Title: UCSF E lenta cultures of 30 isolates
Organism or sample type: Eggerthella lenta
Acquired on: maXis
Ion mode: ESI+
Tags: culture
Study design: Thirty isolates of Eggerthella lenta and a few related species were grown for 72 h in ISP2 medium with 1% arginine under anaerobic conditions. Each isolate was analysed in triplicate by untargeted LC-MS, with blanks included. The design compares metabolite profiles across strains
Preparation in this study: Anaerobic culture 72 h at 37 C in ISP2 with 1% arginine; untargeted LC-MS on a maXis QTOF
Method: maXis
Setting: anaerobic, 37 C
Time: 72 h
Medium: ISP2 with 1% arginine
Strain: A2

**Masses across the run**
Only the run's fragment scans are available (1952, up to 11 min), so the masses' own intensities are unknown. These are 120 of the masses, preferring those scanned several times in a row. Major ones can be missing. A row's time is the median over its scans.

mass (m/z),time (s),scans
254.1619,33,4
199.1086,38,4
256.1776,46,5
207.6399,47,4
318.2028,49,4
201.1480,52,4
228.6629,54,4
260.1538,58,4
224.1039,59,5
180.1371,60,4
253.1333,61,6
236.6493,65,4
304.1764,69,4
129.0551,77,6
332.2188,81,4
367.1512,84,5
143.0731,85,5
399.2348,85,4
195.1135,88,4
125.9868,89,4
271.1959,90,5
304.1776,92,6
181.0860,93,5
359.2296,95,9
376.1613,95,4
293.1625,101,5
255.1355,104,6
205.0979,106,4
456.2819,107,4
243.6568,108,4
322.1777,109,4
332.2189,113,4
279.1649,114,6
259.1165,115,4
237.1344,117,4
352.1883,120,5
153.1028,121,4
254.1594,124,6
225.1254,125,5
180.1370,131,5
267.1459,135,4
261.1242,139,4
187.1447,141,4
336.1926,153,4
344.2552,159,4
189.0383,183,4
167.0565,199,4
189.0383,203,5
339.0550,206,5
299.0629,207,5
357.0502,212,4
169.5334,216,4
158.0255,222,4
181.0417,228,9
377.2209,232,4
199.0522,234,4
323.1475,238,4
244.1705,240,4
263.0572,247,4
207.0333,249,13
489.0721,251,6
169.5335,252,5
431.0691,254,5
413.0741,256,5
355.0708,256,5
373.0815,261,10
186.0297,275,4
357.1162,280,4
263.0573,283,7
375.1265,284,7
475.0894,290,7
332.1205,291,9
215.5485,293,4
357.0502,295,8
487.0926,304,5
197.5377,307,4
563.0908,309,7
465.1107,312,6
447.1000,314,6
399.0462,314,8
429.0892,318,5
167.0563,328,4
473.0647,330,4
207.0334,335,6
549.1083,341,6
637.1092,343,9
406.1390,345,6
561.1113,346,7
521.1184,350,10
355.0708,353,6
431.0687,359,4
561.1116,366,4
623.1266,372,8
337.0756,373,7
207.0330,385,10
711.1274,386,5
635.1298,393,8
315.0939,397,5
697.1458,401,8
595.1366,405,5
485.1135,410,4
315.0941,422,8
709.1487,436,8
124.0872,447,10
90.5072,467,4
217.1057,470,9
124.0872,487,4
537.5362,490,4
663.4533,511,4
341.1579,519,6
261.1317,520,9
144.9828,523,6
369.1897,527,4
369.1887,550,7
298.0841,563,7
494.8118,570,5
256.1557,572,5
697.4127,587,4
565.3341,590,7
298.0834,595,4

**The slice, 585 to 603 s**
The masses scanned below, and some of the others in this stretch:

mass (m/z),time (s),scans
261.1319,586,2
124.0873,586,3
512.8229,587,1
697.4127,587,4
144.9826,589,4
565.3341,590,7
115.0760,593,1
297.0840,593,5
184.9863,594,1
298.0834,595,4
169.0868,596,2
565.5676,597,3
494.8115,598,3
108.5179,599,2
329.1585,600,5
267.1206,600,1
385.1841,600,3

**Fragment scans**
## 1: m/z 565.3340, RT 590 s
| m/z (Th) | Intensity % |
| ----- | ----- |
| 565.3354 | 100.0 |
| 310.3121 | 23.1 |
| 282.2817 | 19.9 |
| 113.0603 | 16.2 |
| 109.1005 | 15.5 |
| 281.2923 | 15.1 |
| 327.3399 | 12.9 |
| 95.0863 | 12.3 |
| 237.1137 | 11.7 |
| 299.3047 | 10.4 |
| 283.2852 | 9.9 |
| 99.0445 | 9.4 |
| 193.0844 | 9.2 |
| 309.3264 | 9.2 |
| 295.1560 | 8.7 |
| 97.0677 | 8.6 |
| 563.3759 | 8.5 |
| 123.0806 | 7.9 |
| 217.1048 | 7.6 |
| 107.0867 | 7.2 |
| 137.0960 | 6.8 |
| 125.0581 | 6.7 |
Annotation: Low-mass fragments fit 113.0603 C6H9O2+, 107.0867 C8H11+, 99.0445 C5H7O2+, 95.0863 C7H11+. Formula: undetermined. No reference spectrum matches.

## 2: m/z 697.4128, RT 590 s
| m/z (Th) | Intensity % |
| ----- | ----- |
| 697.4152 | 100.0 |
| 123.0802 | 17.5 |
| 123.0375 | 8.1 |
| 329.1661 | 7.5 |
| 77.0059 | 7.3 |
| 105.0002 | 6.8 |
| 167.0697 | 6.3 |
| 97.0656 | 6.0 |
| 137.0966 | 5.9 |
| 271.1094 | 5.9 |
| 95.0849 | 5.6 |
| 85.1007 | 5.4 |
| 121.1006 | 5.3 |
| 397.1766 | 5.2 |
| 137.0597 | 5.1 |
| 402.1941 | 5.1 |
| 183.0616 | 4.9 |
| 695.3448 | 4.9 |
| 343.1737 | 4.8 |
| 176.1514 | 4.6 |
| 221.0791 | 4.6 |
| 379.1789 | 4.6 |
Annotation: Low-mass fragments fit 97.0656 C6H9O+, 95.0849 C7H11+, 85.1007 C6H13+. Formula: undetermined. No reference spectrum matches.

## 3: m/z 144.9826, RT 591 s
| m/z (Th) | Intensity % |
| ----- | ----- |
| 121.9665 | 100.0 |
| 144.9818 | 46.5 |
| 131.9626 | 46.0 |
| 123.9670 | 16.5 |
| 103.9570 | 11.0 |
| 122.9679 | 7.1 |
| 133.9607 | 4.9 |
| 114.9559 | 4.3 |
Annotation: Likely inorganic or metal-containing ion. Confidence 0.80.

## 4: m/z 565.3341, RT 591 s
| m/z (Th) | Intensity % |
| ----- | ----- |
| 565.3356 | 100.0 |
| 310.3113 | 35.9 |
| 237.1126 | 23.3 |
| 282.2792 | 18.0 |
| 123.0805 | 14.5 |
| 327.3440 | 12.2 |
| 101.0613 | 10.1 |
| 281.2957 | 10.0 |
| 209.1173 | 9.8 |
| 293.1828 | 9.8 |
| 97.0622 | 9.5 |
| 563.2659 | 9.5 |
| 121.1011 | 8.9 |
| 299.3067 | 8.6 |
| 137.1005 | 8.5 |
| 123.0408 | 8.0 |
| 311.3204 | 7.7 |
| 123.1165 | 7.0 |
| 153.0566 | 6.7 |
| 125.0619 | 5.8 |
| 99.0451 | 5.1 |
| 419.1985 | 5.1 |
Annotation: Low-mass fragments fit 123.1165 C9H15+, 121.1011 C9H13+, 99.0451 C5H7O2+. Formula: undetermined. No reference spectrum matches.

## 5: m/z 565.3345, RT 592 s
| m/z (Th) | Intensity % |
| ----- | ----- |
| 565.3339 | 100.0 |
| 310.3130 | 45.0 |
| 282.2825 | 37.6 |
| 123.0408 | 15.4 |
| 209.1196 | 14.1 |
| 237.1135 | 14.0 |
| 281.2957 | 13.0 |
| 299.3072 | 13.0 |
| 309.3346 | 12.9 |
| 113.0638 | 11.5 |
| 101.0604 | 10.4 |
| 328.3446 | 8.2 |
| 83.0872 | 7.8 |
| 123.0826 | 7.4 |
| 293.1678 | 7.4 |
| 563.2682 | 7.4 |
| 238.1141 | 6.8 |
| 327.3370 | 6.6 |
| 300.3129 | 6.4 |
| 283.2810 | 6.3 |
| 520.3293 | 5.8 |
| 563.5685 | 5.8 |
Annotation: Low-mass fragments fit 101.0604 C5H9O2+. Formula: undetermined. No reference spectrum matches.

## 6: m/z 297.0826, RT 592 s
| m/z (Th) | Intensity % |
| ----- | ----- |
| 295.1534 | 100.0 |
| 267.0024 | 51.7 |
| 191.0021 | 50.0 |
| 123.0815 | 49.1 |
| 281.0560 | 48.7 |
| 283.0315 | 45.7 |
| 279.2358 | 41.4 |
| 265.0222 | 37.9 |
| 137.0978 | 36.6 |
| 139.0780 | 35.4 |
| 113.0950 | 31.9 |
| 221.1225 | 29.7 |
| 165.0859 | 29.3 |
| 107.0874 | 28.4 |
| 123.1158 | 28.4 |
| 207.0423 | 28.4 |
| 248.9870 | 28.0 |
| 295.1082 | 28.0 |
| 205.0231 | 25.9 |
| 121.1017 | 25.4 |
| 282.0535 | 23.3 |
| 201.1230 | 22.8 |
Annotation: Formula: undetermined. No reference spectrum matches.

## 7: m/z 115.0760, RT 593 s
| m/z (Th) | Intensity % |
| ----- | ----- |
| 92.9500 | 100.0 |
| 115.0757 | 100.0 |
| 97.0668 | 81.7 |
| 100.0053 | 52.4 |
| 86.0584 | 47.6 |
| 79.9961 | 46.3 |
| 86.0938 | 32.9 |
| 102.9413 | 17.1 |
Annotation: Ion C6H11O2+, likely [M+H]+ of C6H10O2; structure open.

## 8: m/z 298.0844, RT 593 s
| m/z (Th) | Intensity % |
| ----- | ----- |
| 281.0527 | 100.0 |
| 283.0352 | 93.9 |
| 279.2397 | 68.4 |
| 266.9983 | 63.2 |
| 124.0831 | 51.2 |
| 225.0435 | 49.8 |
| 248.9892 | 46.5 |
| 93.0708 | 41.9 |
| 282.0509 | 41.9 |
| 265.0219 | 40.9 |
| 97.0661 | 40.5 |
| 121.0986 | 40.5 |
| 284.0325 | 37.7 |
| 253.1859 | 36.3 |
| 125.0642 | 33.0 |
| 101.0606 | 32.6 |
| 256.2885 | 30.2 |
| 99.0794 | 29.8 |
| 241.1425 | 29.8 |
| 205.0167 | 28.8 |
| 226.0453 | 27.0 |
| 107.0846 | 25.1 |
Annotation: Low-mass fragments fit 101.0606 C5H9O2+, 93.0708 C7H9+. Formula: undetermined. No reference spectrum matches.

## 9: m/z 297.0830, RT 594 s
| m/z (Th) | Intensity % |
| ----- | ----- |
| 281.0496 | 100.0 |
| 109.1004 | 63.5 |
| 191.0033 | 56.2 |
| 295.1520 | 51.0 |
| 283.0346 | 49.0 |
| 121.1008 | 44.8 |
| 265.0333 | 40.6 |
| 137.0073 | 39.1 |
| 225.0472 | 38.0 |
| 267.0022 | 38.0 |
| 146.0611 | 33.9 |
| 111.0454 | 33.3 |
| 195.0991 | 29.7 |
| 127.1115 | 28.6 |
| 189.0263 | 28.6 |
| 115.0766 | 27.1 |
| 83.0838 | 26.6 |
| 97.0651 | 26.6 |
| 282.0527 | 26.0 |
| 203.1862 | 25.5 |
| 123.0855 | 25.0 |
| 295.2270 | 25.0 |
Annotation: Formula: undetermined. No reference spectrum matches.

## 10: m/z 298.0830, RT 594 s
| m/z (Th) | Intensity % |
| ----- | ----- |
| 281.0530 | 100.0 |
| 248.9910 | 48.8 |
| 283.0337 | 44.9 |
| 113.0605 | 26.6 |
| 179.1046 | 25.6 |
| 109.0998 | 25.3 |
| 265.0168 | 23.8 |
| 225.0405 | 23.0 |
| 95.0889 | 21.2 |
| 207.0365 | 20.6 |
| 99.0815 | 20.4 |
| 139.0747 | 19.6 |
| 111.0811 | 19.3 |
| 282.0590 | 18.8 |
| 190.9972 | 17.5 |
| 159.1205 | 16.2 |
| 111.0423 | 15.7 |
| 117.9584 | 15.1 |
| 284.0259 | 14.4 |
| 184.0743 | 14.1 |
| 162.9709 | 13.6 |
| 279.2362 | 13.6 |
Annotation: Low-mass fragments fit 113.0605 C6H9O2+, 111.0811 C7H11O+, 99.0815 C6H11O+. Formula: undetermined. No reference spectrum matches.

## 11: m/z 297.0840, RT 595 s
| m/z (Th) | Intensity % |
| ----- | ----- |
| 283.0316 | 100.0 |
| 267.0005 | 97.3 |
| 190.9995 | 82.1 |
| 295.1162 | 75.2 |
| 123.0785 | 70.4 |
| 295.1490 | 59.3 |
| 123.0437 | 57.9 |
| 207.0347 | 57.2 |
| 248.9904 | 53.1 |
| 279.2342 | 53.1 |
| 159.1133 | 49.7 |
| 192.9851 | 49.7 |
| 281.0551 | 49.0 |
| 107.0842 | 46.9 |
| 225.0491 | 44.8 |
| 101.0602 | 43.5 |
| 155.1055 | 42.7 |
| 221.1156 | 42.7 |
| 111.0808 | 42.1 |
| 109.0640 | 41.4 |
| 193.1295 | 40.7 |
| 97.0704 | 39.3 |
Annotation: Low-mass fragments fit 101.0602 C5H9O2+. Formula: undetermined. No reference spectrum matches.

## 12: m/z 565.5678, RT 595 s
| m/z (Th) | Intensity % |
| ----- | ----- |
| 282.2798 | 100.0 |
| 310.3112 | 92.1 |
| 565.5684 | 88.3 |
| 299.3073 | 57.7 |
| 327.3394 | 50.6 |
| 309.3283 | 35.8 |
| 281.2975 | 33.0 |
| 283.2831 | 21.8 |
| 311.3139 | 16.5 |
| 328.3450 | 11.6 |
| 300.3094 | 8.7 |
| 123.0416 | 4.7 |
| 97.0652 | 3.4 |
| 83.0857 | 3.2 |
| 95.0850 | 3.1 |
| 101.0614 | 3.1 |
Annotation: Likely N-[2-(hexadecanoylamino)ethyl]octadecanamide, CCCCCCCCCCCCCCCCCC(=O)NCCNC(=O)CCCCCCCCCCCCCCC or a close isomer (C36H72N2O2, [M+H]+). Confidence 0.72.
Fragment ions:
565.5684: precursor
327.3394: C20H43N2O+
310.3112: C20H40NO+
309.3283: C20H41N2+
299.3073: C18H39N2O+
282.2798: C18H36NO+

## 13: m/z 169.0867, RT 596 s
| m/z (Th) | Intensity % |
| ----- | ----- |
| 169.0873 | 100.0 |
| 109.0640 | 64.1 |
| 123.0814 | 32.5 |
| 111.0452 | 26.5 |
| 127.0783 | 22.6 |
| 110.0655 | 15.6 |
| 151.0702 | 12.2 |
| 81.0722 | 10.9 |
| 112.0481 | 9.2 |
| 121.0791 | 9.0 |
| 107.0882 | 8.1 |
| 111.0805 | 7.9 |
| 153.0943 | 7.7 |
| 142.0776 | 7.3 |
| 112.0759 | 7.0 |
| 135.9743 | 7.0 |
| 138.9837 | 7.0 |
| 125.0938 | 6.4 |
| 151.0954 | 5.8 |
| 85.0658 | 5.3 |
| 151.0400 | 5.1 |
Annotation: The ion is C9H13O3+. This scan alone may not settle the call. Confidence 0.98.
Fragment ions:
169.0873: precursor
123.0814: C8H11O+ loss of CH2O2
111.0805: C7H11O+ loss of C2H2O2
111.0452: C6H7O2+ loss of C3H6O
109.0640: C7H9O+ loss of C2H4O2
85.0658: C5H9O+ loss of C4H4O2
Structure candidates for C9H12O3 [M+H]+, most likely first:
3-methyl-2-(3-oxobutyl)-2H-furan-5-one, CC(=O)CCC1OC(=O)C=C1C: 0.17
Epoxyoxophorone, CC1(C)CC(=O)C2OC2(C)C1=O: 0.04
2-(3-oxobutyl)cyclopentane-1,3-dione, CC(=O)CCC1C(=O)CCC1=O: 0.03
other: 0.76

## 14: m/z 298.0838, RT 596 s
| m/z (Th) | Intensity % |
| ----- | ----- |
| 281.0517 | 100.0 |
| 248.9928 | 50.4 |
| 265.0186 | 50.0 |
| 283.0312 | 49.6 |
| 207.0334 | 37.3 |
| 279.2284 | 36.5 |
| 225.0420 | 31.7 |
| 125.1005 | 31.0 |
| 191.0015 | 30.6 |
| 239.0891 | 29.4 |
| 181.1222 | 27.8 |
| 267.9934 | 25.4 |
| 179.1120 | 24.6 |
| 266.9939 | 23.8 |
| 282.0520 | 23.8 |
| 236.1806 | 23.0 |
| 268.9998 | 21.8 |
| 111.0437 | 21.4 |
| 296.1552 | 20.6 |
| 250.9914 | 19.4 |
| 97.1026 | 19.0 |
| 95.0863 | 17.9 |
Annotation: Low-mass fragments fit 95.0863 C7H11+. Formula: undetermined. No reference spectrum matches.

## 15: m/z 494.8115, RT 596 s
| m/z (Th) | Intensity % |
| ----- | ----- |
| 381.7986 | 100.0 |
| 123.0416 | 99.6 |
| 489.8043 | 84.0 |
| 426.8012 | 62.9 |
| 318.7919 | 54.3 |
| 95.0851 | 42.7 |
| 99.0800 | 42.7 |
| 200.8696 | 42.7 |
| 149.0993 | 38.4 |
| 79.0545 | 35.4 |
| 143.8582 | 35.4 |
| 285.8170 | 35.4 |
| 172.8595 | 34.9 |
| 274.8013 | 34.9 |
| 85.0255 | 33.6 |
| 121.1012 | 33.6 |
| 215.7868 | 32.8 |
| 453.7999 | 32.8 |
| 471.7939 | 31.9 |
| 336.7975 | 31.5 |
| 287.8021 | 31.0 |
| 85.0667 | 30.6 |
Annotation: Likely inorganic or metal-containing ion. Confidence 0.65.

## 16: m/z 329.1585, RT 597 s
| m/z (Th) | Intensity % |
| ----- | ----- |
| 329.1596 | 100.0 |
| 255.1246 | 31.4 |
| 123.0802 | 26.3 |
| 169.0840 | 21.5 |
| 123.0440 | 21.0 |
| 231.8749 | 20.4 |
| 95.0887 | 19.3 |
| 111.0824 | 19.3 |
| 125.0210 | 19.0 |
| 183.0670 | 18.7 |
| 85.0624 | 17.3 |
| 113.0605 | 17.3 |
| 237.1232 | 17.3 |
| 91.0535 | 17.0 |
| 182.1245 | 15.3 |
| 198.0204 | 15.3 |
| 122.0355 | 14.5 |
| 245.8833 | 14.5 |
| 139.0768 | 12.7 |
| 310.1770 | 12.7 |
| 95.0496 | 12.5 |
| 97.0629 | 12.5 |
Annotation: Best ion formula, uncertain: C14H26NaO7+. Another ion of the same compound would help confirm this.

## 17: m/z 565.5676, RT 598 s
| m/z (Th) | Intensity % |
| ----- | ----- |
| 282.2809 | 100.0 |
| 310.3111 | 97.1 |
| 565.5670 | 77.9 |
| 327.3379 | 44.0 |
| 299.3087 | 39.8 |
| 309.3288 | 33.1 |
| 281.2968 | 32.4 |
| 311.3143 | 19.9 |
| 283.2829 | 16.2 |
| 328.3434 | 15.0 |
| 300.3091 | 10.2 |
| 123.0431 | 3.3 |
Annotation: Likely N-[2-(hexadecanoylamino)ethyl]octadecanamide, CCCCCCCCCCCCCCCCCC(=O)NCCNC(=O)CCCCCCCCCCCCCCC or a close isomer (C36H72N2O2, [M+H]+). Confidence 0.73. Class: Fatty Acyls.
Fragment ions:
565.5670: precursor
327.3379: C20H43N2O+
310.3111: C20H40NO+
309.3288: C20H41N2+
282.2809: C18H36NO+
281.2968: C18H37N2+

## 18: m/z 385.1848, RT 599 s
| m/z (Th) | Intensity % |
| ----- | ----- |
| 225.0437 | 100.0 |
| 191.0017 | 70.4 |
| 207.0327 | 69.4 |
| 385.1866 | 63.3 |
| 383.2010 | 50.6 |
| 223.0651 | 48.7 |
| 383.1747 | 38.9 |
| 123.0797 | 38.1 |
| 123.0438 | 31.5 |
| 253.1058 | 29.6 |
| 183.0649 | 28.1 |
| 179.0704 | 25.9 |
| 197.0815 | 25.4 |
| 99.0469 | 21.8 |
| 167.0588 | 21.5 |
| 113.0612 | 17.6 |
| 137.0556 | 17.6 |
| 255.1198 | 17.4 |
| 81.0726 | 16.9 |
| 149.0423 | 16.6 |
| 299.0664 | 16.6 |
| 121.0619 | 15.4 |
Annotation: Best ion formula, uncertain: C19H29O8+. This scan alone may not settle the call. Much of the strong signal is not assigned to this ion.

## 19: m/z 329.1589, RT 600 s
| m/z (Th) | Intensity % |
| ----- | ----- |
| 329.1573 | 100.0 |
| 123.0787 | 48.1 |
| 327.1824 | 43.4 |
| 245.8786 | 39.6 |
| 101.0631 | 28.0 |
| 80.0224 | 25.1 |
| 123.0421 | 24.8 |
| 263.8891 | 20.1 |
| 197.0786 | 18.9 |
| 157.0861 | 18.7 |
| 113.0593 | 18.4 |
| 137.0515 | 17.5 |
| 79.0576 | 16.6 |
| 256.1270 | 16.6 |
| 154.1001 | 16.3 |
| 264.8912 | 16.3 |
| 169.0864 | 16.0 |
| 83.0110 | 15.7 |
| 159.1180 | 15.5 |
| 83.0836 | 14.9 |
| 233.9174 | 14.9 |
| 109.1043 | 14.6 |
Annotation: Best ion formula, uncertain: C14H26NaO7+. Another ion of the same compound would help confirm this.

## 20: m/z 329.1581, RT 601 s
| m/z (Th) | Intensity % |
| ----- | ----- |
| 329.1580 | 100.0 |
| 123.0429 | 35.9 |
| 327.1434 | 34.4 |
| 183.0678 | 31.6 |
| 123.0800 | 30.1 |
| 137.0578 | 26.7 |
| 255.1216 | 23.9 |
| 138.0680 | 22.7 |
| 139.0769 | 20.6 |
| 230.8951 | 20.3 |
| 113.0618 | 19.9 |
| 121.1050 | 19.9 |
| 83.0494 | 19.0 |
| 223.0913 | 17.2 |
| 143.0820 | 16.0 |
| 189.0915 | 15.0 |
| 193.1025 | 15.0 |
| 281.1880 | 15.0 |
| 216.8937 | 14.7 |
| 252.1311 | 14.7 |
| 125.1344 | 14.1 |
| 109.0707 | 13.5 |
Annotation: Best ion formula, uncertain: C14H26NaO7+. Another ion of the same compound would help confirm this.

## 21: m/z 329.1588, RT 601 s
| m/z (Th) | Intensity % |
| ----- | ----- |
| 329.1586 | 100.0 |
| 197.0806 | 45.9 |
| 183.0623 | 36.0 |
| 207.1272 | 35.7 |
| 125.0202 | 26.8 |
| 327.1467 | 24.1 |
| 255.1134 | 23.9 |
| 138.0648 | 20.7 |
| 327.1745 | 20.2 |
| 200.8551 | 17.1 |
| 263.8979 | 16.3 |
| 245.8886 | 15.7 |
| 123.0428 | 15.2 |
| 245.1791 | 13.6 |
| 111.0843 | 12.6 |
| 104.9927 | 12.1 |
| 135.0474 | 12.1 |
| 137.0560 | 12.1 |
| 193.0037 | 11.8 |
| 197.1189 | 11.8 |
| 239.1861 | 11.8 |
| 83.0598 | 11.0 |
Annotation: Low-mass fragments fit 83.0598 C4H7N2+. Formula: undetermined. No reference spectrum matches.

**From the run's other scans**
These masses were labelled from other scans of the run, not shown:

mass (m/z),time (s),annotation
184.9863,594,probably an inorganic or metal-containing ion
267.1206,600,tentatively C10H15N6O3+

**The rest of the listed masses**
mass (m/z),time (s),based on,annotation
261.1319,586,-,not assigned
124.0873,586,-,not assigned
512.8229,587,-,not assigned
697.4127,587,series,"probably a PEG-type polymer or detergent, in a series 44.026 Da apart in neutral mass"
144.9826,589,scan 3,probably an inorganic or metal-containing ion
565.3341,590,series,"probably a PEG-type polymer or detergent, in a series 44.026 Da apart in neutral mass"
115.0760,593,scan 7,probably C6H10O2 [M+H]+
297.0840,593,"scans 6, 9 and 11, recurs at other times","not assigned (perhaps background, or a peak's tail)"
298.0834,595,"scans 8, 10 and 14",not assigned
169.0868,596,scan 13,probably C9H13O3+
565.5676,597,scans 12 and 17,"likely N-[2-(hexadecanoylamino)ethyl]octadecanamide or an isomer, C36H72N2O2 [M+H]+, usually a lab contaminant"
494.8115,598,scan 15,probably an inorganic or metal-containing ion
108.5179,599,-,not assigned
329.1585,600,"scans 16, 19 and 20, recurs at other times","tentatively C14H26NaO7+ (perhaps background, or a peak's tail)"
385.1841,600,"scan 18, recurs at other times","tentatively C19H29O8+ (the spectrum may be mixed) (perhaps background, or a peak's tail)"